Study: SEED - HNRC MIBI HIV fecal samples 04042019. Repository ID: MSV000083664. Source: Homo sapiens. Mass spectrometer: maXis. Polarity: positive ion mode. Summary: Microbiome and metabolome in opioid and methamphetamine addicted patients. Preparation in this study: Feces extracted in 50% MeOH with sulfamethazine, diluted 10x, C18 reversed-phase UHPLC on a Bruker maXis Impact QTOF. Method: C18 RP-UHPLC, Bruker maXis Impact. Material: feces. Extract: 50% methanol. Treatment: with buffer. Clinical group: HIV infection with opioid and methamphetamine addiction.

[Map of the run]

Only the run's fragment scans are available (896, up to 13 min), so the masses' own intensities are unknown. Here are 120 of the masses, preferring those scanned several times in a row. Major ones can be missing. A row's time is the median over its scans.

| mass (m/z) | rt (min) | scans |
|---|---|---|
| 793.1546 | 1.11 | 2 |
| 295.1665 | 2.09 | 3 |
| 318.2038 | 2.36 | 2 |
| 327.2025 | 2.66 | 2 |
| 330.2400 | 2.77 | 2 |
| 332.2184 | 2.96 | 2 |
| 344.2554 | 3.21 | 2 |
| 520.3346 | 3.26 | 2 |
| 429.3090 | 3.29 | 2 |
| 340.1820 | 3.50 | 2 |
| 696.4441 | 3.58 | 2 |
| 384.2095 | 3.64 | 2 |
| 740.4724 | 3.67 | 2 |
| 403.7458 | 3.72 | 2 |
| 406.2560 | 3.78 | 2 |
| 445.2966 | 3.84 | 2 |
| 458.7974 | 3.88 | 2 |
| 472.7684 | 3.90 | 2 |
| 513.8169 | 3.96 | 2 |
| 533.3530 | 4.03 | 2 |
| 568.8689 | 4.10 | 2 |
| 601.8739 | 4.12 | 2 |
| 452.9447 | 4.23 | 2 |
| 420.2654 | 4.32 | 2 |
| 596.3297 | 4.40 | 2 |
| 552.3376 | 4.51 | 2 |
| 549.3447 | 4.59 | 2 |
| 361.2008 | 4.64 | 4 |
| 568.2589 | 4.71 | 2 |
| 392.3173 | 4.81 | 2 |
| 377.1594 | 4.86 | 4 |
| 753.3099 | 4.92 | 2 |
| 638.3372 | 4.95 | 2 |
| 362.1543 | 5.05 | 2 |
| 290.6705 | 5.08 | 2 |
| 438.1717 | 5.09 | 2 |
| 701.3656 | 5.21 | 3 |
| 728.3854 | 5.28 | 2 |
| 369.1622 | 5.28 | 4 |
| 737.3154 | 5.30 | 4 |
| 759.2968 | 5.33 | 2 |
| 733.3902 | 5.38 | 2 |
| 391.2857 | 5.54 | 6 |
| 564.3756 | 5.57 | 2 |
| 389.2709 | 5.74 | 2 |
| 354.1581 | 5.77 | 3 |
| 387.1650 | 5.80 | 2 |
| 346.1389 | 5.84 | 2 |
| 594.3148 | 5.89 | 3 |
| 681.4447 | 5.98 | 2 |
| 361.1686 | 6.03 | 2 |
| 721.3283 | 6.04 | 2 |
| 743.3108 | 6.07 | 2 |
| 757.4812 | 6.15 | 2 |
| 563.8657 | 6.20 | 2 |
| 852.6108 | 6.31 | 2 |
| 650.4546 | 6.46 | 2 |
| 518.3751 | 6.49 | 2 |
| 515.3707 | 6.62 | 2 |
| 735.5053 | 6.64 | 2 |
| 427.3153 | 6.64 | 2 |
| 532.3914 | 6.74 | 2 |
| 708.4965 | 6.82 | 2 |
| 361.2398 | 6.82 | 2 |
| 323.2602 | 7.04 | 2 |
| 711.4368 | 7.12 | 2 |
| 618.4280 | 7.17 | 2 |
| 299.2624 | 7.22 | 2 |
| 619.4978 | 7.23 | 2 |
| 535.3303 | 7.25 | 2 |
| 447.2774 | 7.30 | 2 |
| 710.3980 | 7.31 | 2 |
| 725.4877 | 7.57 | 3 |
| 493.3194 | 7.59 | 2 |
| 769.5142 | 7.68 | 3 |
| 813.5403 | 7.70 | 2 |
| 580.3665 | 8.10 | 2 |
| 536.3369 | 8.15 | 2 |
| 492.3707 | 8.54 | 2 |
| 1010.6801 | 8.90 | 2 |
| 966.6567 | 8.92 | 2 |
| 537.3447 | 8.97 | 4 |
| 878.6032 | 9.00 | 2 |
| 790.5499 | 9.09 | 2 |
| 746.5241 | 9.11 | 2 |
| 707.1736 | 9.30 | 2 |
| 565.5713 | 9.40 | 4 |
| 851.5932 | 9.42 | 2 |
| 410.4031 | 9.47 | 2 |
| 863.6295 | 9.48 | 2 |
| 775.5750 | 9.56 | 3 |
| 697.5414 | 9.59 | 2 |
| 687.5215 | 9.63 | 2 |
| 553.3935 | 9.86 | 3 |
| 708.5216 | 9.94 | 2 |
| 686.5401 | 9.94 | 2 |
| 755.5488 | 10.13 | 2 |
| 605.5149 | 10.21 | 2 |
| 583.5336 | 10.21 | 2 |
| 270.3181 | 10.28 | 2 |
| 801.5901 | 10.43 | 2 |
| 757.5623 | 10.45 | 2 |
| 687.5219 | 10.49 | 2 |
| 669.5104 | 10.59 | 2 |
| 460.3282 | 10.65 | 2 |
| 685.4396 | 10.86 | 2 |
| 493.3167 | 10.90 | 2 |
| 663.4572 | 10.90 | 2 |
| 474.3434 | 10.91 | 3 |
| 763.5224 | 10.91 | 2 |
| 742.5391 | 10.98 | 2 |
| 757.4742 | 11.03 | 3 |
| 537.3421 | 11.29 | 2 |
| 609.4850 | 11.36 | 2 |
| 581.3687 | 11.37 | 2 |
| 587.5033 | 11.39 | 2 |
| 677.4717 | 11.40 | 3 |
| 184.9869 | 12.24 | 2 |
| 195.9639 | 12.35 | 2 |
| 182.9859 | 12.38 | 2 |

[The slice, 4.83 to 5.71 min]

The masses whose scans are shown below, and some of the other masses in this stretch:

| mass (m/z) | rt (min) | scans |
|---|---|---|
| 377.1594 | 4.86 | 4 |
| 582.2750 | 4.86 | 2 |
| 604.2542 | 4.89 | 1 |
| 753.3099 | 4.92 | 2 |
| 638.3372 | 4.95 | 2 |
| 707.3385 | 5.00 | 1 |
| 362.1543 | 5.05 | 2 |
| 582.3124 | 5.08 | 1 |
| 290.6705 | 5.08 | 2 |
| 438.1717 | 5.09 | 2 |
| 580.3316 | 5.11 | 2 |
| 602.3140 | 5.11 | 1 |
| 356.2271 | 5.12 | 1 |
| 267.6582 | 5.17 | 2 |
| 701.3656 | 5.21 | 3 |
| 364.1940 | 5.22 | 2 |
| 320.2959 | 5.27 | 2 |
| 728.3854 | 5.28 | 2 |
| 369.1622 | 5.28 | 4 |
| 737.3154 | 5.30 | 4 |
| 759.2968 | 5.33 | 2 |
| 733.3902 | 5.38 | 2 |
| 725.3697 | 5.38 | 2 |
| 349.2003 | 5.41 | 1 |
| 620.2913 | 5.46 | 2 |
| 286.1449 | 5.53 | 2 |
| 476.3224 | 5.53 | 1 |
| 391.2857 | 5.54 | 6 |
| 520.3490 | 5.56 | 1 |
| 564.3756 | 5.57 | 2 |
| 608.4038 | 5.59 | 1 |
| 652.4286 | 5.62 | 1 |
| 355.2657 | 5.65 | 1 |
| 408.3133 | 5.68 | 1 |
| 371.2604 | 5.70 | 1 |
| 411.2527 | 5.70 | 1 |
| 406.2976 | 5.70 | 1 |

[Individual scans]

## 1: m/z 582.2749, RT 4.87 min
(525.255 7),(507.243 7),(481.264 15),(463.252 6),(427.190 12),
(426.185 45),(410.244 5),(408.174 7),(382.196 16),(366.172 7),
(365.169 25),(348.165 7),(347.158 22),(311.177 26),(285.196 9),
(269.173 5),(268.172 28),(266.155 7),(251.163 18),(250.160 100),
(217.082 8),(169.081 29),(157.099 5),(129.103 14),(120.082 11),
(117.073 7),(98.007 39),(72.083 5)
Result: [M+H]+ of C30H39N5O5S; best candidate, uncertain: CNC(=O)NC(C(=O)NC(Cc1ccccc1)CC(O)C(Cc1ccccc1)NC(=O)OCc1cncs1)C(C)C. Likely class: Carboxylic acids and derivatives.
Structure candidates for C30H39N5O5S [M+H]+, most likely first: CNC(=O)NC(C(=O)NC(Cc1ccccc1)CC(O)C(Cc1ccccc1)NC(=O)OCc1cncs1)C(C)C (0.65); other (0.35)
Peak formulas, by exact mass: 525.255 C28H37N4O4S+ (loss of C2H3NO); 507.243 C28H35N4O3S+ (loss of C2H5NO2); 169.081 C8H13N2S+; 157.099 C7H13N2O2+; 129.103 C6H13N2O+; 120.082 C8H10N+; 117.073 C9H9+; 98.007 C4H4NS+; 72.083 C4H10N+

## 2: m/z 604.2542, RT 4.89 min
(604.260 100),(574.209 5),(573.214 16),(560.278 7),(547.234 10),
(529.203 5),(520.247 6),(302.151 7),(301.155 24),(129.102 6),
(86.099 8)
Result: Appears at about the same time as scan 1, and together they fit one molecule, C30H39N5O5S, as [M+H]+ there and [M+Na]+ here. [M+Na]+ of C30H39N5O5S; best candidate, uncertain: CNC(=O)NC(C(=O)NC(Cc1ccccc1)CC(O)C(Cc1ccccc1)NC(=O)OCc1cncs1)C(C)C. Likely class: Carboxylic acids and derivatives. Another ion of the same compound would help confirm this.
Peak formulas, by exact mass: 604.260 C30H39N5NaO5S+ (precursor); 574.209 C28H33N5NaO5S+ (loss of C2H6); 573.214 C29H34N4NaO5S+ (loss of CH5N); 520.247 C28H34N5O3S+ (loss of C2H5NaO2); 129.102 C6H13N2O+

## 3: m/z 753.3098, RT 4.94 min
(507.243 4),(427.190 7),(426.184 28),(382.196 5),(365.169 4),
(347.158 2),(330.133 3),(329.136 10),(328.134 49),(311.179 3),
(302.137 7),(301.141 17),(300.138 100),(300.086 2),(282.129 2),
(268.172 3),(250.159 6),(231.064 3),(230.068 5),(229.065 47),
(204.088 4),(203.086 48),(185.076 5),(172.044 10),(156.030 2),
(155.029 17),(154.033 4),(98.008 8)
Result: [M+H]+ of C37H48N6O7S2; best candidate, uncertain: CC(C)C(NC(=O)N(C)Cc1csc(C(C)(O)CO)n1)C(=O)NC(Cc1ccccc1)CC(O)C(Cc1ccccc1)NC(=O)OCc1cncs1. Likely class: Carboxylic acids and derivatives.
Structure candidates for C37H48N6O7S2 [M+H]+, most likely first: CC(C)C(NC(=O)N(C)Cc1csc(C(C)(O)CO)n1)C(=O)NC(Cc1ccccc1)CC(O)C(Cc1ccccc1)NC(=O)OCc1cncs1 (0.63); CC(C)C(NC(=O)N(C)Cc1csc(C(C)(C)OO)n1)C(=O)NC(Cc1ccccc1)CC(O)C(Cc1ccccc1)NC(=O)OCc1cncs1 (0.08); other (0.29)
Peak formulas, by exact mass: 185.076 C8H13N2OS+; 172.044 C7H10NO2S+; 155.029 C6H7N2OS+; 154.033 C7H8NOS+; 98.008 C4H4NS+

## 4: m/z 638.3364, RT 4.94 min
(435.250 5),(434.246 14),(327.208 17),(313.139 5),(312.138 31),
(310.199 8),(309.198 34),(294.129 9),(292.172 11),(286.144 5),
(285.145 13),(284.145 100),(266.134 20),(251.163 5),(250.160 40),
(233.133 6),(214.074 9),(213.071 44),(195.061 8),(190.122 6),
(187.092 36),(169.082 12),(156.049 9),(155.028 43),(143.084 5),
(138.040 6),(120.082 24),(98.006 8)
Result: Likely formula C34H47N5O5S ([M+H]+, ion C34H48N5O5S+). Likely class: Carboxylic acids and derivatives.
Structure candidates for C34H47N5O5S [M+H]+, most likely first: CC(=O)NC(Cc1ccccc1)C(O)CC(Cc1ccccc1)NC(=O)C(NC(=O)N(C)Cc1csc(C(C)(C)O)n1)C(C)C (in silico) (0.12); CC(=O)NC(Cc1ccccc1)CC(O)C(Cc1ccccc1)NC(=O)C(NC(=O)N(C)Cc1csc(C(C)(C)O)n1)C(C)C (in silico) (0.04); other (0.84)
Peak formulas, by exact mass: 195.061 C9H11N2OS+; 187.092 C8H15N2OS+; 156.049 C7H10NOS+; 155.028 C6H7N2OS+; 143.084 C6H11N2O2+; 120.082 C8H10N+; 98.006 C4H4NS+

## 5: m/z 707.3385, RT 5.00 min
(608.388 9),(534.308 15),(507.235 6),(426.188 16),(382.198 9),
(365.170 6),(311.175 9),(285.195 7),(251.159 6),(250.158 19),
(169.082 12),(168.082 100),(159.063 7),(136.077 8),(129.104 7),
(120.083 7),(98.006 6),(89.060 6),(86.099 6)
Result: Small ions: 89.060 C4H9O2+, 86.099 C5H12N+.

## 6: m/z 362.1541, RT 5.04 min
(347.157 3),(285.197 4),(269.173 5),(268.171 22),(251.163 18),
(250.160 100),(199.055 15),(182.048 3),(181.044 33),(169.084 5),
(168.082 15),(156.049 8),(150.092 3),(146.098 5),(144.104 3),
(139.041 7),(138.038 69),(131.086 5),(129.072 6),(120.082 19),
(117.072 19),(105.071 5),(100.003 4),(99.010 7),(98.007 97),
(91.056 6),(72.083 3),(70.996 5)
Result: Tentative formulas, best first: C18H24N3O3S+ 0.51. If right, neutral C18H23N3O3S, [M+H]+. Assuming C18H24N3O3S+: peaks explained: 181.044 C8H9N2OS+, 156.049 C7H10NOS+, 146.098 C10H12N+, 138.038 C7H8NS+, 131.086 C10H11+, 129.072 C10H9+, 120.082 C8H10N+, 117.072 C9H9+, 105.071 C8H9+, 100.003 C3H2NO3+, 98.007 C4H4NS+, 91.056 C7H7+, 70.996 C3H3S+.

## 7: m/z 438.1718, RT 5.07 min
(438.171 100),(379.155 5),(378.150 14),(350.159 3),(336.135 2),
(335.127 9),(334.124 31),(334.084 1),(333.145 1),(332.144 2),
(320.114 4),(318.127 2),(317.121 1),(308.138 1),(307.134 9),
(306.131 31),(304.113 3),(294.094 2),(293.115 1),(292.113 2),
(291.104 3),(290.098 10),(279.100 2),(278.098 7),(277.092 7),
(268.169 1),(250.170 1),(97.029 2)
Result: Precursor loses C2H4O2 to 378.150, C5H8O4 to 306.131.

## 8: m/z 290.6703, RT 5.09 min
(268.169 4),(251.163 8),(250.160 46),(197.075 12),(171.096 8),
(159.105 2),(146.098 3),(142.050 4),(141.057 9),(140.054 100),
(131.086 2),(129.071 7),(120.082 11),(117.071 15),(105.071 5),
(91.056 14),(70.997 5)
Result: No confident match or formula.

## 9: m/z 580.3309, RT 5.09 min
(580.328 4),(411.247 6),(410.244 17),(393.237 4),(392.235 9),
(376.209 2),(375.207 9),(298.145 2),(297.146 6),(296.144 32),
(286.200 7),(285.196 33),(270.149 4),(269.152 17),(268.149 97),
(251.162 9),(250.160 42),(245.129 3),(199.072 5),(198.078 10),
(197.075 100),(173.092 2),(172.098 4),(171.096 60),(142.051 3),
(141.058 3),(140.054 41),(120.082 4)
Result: Tentatively CC(C)c1nc(CN(C)C(=O)NC(C(=O)NC(Cc2ccccc2)CC(O)C(N)Cc2ccccc2)C(C)C)cs1 or a related isomer (C32H45N5O3S, [M+H]+). Likely class: Carboxylic acids and derivatives.
Structure candidates for C32H45N5O3S [M+H]+, most likely first: CC(C)c1nc(CN(C)C(=O)NC(C(=O)NC(Cc2ccccc2)CC(O)C(N)Cc2ccccc2)C(C)C)cs1 (0.48); other (0.52)
Peak formulas, by exact mass: 392.235 C24H30N3O2+; 375.207 C24H27N2O2+; 270.149 C17H20NO2+; 197.075 C9H13N2OS+; 171.096 C8H15N2S+; 140.054 C7H10NS+; 120.082 C8H10N+

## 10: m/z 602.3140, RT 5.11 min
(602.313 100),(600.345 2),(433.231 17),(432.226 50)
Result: Comes out with scan 9, and the two masses fit one molecule, C32H45N5O3S, as [M+H]+ there and [M+Na]+ here. Likely CC(C)c1nc(CN(C)C(=O)NC(C(=O)NC(Cc2ccccc2)CC(O)C(N)Cc2ccccc2)C(C)C)cs1 (C32H45N5O3S, [M+Na]+).
Structure candidates for C32H45N5O3S [M+Na]+, most likely first: CC(C)c1nc(CN(C)C(=O)NC(C(=O)NC(Cc2ccccc2)CC(O)C(N)Cc2ccccc2)C(C)C)cs1 (0.76); other (0.24)

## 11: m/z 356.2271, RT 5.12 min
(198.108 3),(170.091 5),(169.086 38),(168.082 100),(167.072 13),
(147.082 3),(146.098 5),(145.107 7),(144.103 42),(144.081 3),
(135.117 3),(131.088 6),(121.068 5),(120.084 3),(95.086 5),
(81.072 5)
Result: Ion formula C19H34NO3S+; adduct and structure open. This scan alone may not settle the call.
Peak formulas, by exact mass: 168.082 C12H10N+; 167.072 C9H11O3+; 146.098 C10H12N+; 144.103 C7H14NO2+; 131.088 C10H11+; 121.068 C5H13OS+; 95.086 C7H11+; 81.072 C6H9+

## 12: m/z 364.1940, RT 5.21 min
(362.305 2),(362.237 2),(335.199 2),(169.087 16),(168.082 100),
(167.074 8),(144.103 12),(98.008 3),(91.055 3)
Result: Tentative formulas, best first: C20H30NO3S+ 0.21.

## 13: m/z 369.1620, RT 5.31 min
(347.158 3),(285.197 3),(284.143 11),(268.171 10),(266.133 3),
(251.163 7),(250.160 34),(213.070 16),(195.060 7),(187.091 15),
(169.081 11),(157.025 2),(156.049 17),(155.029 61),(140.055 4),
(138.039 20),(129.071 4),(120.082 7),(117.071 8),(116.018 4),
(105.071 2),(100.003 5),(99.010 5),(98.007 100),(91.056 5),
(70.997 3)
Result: Small ions: 120.082 C8H10N+, 117.071 C9H9+, 100.003 C3H2NO3+.

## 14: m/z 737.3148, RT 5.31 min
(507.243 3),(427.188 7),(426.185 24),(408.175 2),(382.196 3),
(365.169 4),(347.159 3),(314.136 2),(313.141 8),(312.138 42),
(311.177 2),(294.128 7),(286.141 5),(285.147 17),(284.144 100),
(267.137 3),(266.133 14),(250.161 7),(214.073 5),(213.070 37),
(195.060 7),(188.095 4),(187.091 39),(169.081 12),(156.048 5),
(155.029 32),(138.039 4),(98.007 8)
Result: [M+H]+ of C37H48N6O6S2; best candidate, uncertain: Hydroxy Ritonavir, CC(C)C(NC(=O)N(C)Cc1csc(C(C)(C)O)n1)C(=O)NC(Cc1ccccc1)CC(O)C(Cc1ccccc1)NC(=O)OCc1cncs1. Likely class: Carboxylic acids and derivatives.
Structure candidates for C37H48N6O6S2 [M+H]+, most likely first: Hydroxy Ritonavir, CC(C)C(NC(=O)N(C)Cc1csc(C(C)(C)O)n1)C(=O)NC(Cc1ccccc1)CC(O)C(Cc1ccccc1)NC(=O)OCc1cncs1 (0.67); other (0.33)
Peak formulas, by exact mass: 195.060 C9H11N2OS+; 187.091 C8H15N2OS+; 169.081 C8H13N2S+; 156.048 C7H10NOS+; 155.029 C6H7N2OS+; 98.007 C4H4NS+

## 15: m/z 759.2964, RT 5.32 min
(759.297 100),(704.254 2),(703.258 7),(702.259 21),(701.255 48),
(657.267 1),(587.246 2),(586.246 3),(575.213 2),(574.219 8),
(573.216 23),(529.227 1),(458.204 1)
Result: Comes out with scan 14, and together they fit one molecule, C37H48N6O6S2, as [M+H]+ there and [M+Na]+ here. [M+Na]+ of C37H48N6O6S2; best candidate, uncertain: Hydroxy Ritonavir, CC(C)C(NC(=O)N(C)Cc1csc(C(C)(C)O)n1)C(=O)NC(Cc1ccccc1)CC(O)C(Cc1ccccc1)NC(=O)OCc1cncs1. Likely class: Carboxylic acids and derivatives.
Structure candidates for C37H48N6O6S2 [M+Na]+, most likely first: Hydroxy Ritonavir, CC(C)C(NC(=O)N(C)Cc1csc(C(C)(C)O)n1)C(=O)NC(Cc1ccccc1)CC(O)C(Cc1ccccc1)NC(=O)OCc1cncs1 (0.57); other (0.43)

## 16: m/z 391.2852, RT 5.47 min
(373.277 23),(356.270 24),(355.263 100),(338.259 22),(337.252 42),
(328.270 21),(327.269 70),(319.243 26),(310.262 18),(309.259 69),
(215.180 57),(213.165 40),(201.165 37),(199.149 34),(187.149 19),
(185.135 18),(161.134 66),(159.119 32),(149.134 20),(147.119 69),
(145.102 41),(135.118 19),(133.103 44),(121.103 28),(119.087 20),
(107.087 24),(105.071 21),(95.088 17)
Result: Level 2: 12-Ketolithocholic acid | C24H38O4 | [M+H]+ | CC(CCC(=O)O)C1CCC2C3CCC4CC(O)CCC4(C)C3CC(=O)C12C. Class: Steroids and steroid derivatives.
Peak formulas, by exact mass: 373.277 C24H37O3+ (loss of H2O); 355.263 C24H35O2+ (loss of 2 H2O); 337.252 C24H33O+ (loss of 3 H2O); 327.269 C23H35O+ (loss of CH2O2 + H2O); 319.243 C24H31+; 309.259 C23H33+; 215.180 C16H23+; 213.165 C16H21+; 201.165 C15H21+; 199.149 C15H19+; 187.149 C14H19+; 185.135 C14H17+; 161.134 C12H17+; 159.119 C12H15+; 149.134 C11H17+; 147.119 C11H15+; 145.102 C11H13+; 135.118 C10H15+; 133.103 C10H13+; 121.103 C9H13+; 119.087 C9H11+; 107.087 C8H11+; 105.071 C8H9+

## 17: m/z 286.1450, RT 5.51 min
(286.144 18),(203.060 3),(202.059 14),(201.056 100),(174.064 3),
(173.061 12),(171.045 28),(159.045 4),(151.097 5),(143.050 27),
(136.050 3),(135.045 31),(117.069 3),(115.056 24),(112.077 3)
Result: Neutral formula C17H19NO3 ([M+H]+); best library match Piperine, SMILES O=C(C=CC=Cc1ccc2c(c1)OCO2)N1CCCCC1. (Alkaloids and derivatives).
Peak formulas, by exact mass: 286.144 C17H20NO3+ (precursor); 201.056 C12H9O3+ (piece *C(=O)C=CC=Cc1ccc2c(c1)OCO2); 173.061 C11H9O2+ (piece *C=CC=Cc1ccc2c(c1)OCO2); 171.045 C11H7O2+; 159.045 C10H7O2+; 143.050 C10H7O+; 135.045 C8H7O2+; 115.056 C9H7+; 112.077 C6H10NO+ (piece *C(=O)N1CCCCC1)

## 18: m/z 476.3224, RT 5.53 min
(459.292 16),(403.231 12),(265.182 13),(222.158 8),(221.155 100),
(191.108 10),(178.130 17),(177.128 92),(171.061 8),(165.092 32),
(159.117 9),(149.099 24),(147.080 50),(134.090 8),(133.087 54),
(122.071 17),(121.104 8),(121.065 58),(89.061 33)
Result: Likely formula C24H42O8 ([M+NH4]+, ion C24H46NO8+).
Structure candidates for C24H42O8 [M+NH4]+, most likely first: CC(C)(C)c1ccc(OCCOCCOCCOCCOCCOCCOCCO)cc1 (in silico) (0.20); other (0.80)
Peak formulas, by exact mass: 221.155 C14H21O2+; 191.108 C12H15O2+; 177.128 C12H17O+; 165.092 C10H13O2+; 159.117 C12H15+; 149.099 C10H13O+; 147.080 C10H11O+; 133.087 C6H13O3+; 121.065 C8H9O+; 89.061 C4H9O2+

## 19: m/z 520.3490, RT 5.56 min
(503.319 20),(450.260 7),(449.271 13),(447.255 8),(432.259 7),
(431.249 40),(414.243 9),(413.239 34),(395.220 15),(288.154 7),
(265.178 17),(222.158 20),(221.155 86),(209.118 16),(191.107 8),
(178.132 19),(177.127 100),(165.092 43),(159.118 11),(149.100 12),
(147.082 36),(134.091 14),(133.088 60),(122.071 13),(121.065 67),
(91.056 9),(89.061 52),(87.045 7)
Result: Likely formula C26H46O9 ([M+NH4]+, ion C26H50NO9+).
Structure candidates for C26H46O9 [M+NH4]+, most likely first: CC(C)(C)c1ccc(OCCOCCOCCOCCOCCOCCOCCOCCO)cc1 (in silico) (0.13); other (0.87)
Peak formulas, by exact mass: 432.259 C21H38NO8+ (loss of C5H12O); 221.155 C14H21O2+; 209.118 C12H17O3+; 191.107 C12H15O2+; 165.092 C10H13O2+; 159.118 C12H15+; 147.082 C10H11O+; 133.088 C6H13O3+; 121.065 C8H9O+; 91.056 C7H7+; 89.061 C4H9O2+; 87.045 C4H7O2+

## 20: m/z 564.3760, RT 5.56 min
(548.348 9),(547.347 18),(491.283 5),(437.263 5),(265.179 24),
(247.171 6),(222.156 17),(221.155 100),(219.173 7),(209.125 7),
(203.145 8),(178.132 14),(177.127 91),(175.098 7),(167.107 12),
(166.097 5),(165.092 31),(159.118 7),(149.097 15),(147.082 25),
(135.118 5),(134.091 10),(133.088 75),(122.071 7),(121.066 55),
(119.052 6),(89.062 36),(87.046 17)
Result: Likely formula C28H50O10 ([M+NH4]+, ion C28H54NO10+). Likely class: Benzene and substituted derivatives.
Structure candidates for C28H50O10 [M+NH4]+, most likely first: CC(C)(C)c1ccc(OCCOCCOCCOCCOCCOCCOCCOCCOCCO)cc1 (in silico) (0.19); other (0.81)
Peak formulas, by exact mass: 548.348 C27H50NO10+ (loss of CH4); 547.347 C28H51O10+ (loss of NH3); 247.171 C16H23O2+; 221.155 C14H21O2+; 203.145 C14H19O+; 177.127 C12H17O+; 175.098 C8H15O4+; 167.107 C10H15O2+; 165.092 C10H13O2+; 159.118 C12H15+; 149.097 C10H13O+; 147.082 C10H11O+; 135.118 C10H15+; 133.088 C6H13O3+; 121.066 C8H9O+; 119.052 C8H7O+; 89.062 C4H9O2+; 87.046 C4H7O2+

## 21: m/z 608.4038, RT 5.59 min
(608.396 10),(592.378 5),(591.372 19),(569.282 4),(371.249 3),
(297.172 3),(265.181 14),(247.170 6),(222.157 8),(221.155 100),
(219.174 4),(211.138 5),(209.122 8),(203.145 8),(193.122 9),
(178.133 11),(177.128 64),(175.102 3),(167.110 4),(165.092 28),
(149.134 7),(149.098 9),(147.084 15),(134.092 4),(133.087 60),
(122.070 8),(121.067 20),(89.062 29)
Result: Likely formula C30H54O11 ([M+NH4]+, ion C30H58NO11+).
Structure candidates for C30H54O11 [M+NH4]+, most likely first: CC(C)(C)c1ccc(OCCOCCOCCOCCOCCOCCOCCOCCOCCOCCO)cc1 (in silico) (0.20); CCCCc1ccc(OCCOCCOCCOCCOCCOCCOCCOCCOCCOCCO)cc1 (0.06); other (0.74)
Peak formulas, by exact mass: 265.181 C16H25O3+; 247.170 C16H23O2+; 221.155 C14H21O2+; 203.145 C14H19O+; 193.122 C12H17O2+; 177.128 C12H17O+; 165.092 C10H13O2+; 149.134 C11H17+; 149.098 C10H13O+; 133.087 C6H13O3+; 121.067 C8H9O+; 89.062 C4H9O2+

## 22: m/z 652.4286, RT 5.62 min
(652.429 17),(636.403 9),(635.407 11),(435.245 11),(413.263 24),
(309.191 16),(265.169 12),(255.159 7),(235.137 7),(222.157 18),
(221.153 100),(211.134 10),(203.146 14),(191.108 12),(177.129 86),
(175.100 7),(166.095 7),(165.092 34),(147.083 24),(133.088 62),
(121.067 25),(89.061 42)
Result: Ion formula C32H62NO12+; adduct and structure open. Likely class: Benzene and substituted derivatives.
Peak formulas, by exact mass: 652.429 C32H62NO12+ (precursor); 636.403 C31H58NO12+ (loss of CH4); 635.407 C32H59O12+ (loss of NH3); 309.191 C14H29O7+; 255.159 C14H23O4+; 235.137 C14H19O3+; 221.153 C14H21O2+; 211.134 C12H19O3+; 203.146 C14H19O+; 191.108 C12H15O2+; 177.129 C12H17O+; 175.100 C8H15O4+; 165.092 C10H13O2+; 147.083 C10H11O+; 133.088 C6H13O3+; 121.067 C8H9O+; 89.061 C4H9O2+

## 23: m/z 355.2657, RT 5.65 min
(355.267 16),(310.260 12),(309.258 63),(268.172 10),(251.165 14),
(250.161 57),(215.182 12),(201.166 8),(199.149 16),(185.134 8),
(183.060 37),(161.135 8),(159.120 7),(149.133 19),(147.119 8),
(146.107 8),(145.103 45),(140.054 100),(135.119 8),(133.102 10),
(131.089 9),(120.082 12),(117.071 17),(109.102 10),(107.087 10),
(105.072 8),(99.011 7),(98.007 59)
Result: Small ions: 135.119 C10H15+, 120.082 C8H10N+, 107.087 C8H11+.

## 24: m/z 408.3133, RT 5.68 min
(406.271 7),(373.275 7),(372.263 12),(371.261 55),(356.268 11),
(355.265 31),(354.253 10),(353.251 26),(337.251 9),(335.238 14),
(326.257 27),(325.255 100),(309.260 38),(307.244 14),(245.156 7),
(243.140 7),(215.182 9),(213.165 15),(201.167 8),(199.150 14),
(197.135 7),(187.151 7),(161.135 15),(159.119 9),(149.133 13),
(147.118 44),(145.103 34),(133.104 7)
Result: [M+NH4]+ of C24H38O4; probably 12-Ketolithocholic acid, CC(CCC(=O)O)C1CCC2C3CCC4CC(O)CCC4(C)C3CC(=O)C12C or a near isomer. Likely class: Steroids and steroid derivatives.
Structure candidates for C24H38O4 [M+NH4]+, most likely first: 12-Ketolithocholic acid, CC(CCC(=O)O)C1CCC2C3CCC4CC(O)CCC4(C)C3CC(=O)C12C (0.39); 7alpha-hydroxy-3-oxo-5beta-cholan-24-oate, CC(CCC(=O)O)C1CCC2C3C(O)CC4CC(=O)CCC4(C)C3CCC12C (0.08); 7beta-Hydroxy-12-oxo-5beta-cholan-24-oic Acid, CC(CCC(=O)O)C1CCC2C3C(O)CC4CCCCC4(C)C3CC(=O)C12C (0.05); CC(CCC(=O)O)C1CCC2C3CC(=O)C4CC(O)CCC4(C)C3CCC12C (0.03); other (0.45)
Peak formulas, by exact mass: 373.275 C24H37O3+ (loss of H2O + NH3); 355.265 C24H35O2+ (loss of 2 H2O + NH3); 325.255 C23H33O+; 309.260 C23H33+; 307.244 C23H31+; 215.182 C16H23+; 213.165 C16H21+; 201.167 C15H21+; 199.150 C15H19+; 197.135 C15H17+; 187.151 C14H19+; 161.135 C12H17+; 159.119 C12H15+; 149.133 C11H17+; 147.118 C11H15+; 145.103 C11H13+; 133.104 C10H13+

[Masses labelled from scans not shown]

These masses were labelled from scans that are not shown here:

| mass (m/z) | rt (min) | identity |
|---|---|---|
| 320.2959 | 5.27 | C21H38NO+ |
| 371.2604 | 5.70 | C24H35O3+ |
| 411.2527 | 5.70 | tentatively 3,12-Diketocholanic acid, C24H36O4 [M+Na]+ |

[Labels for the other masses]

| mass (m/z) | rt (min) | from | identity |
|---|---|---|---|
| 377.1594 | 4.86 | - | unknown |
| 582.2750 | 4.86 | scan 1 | tentatively CNC(=O)NC(C(=O)NC(Cc1ccccc1)CC(O)C(Cc1ccccc1)NC(=O)OCc1cncs1)C(C)C, C30H39N5O5S [M+H]+ |
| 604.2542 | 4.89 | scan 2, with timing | probably [M+Na]+ of the molecule that gives 582.2750 (C30H39N5O5S) |
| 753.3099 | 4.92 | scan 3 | tentatively CC(C)C(NC(=O)N(C)Cc1csc(C(C)(O)CO)n1)C(=O)NC(Cc1ccccc1)CC(O)C(Cc1ccccc1)NC(=O)OCc1cncs1, C37H48N6O7S2 [M+H]+ |
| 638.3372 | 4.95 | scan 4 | probably C34H47N5O5S [M+H]+ |
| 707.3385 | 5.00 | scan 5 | unknown |
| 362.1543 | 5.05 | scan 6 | unknown |
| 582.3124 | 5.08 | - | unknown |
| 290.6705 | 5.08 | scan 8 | unknown |
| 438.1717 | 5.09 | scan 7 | unknown |
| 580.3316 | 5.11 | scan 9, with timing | probably [M+H]+ of the molecule that gives 602.3140 (C32H45N5O3S) |
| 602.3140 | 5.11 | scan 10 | likely CC(C)c1nc(CN(C)C(=O)NC(C(=O)NC(Cc2ccccc2)CC(O)C(N)Cc2ccccc2)C(C)C)cs1, C32H45N5O3S [M+Na]+ |
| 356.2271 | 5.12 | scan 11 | probably C19H34NO3S+ |
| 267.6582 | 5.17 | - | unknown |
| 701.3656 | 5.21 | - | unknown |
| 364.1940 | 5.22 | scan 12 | unknown |
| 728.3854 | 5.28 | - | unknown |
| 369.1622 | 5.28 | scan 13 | unknown |
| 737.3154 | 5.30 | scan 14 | tentatively Hydroxy Ritonavir, C37H48N6O6S2 [M+H]+ |
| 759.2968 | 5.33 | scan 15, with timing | probably [M+Na]+ of the molecule that gives 737.3154 (tentatively Hydroxy Ritonavir) |
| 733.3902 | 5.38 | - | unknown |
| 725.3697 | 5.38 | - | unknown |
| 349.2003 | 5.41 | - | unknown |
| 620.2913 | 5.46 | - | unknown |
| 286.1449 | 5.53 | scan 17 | putatively Piperine, C17H19NO3 [M+H]+ |
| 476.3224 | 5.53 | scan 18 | probably C24H42O8 [M+NH4]+, in a PEG-type series, so probably a contaminant |
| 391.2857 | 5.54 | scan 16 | putatively 12-Ketolithocholic acid, C24H38O4 [M+H]+ |
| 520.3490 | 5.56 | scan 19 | probably C26H46O9 [M+NH4]+, in a PEG-type series, so probably a contaminant |
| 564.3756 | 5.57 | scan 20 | probably C28H50O10 [M+NH4]+, in a PEG-type series, so probably a contaminant |
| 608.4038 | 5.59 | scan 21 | probably C30H54O11 [M+NH4]+, in a PEG-type series, so probably a contaminant |
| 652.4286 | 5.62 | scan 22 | C32H62NO12+, in a PEG-type series, so probably a contaminant |
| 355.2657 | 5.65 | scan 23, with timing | probably [M+H-2H2O]+ of the molecule that gives 408.3133 (likely 12-Ketolithocholic acid or an isomer) |
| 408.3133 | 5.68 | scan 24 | likely 12-Ketolithocholic acid or an isomer, C24H38O4 [M+NH4]+ |
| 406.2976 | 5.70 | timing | probably [M+NH4]+ of the molecule that gives 411.2527 (tentatively 3,12-Diketocholanic acid) |

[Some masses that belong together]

- At 4.86 min, 2 masses probably come from one molecule, tentatively CNC(=O)NC(C(=O)NC(Cc1ccccc1)CC(O)C(Cc1ccccc1)NC(=O)OCc1cncs1)C(C)C (C30H39N5O5S): 582.2750 [M+H]+ and 604.2542 [M+Na]+.
- At 5.11 min, 2 masses probably come from one molecule, likely CC(C)c1nc(CN(C)C(=O)NC(C(=O)NC(Cc2ccccc2)CC(O)C(N)Cc2ccccc2)C(C)C)cs1 (C32H45N5O3S): 602.3140 [M+Na]+ and 580.3316 [M+H]+.
- At 5.30 min, 2 masses probably come from one molecule, tentatively Hydroxy Ritonavir (C37H48N6O6S2): 737.3154 [M+H]+ and 759.2968 [M+Na]+.
- At 5.68 min, 2 masses probably come from one molecule, likely 12-Ketolithocholic acid or an isomer (C24H38O4): 408.3133 [M+NH4]+ and 355.2657 [M+H-2H2O]+.
- At 5.70 min, 2 masses probably come from one molecule, tentatively 3,12-Diketocholanic acid (C24H36O4): 411.2527 [M+Na]+ and 406.2976 [M+NH4]+.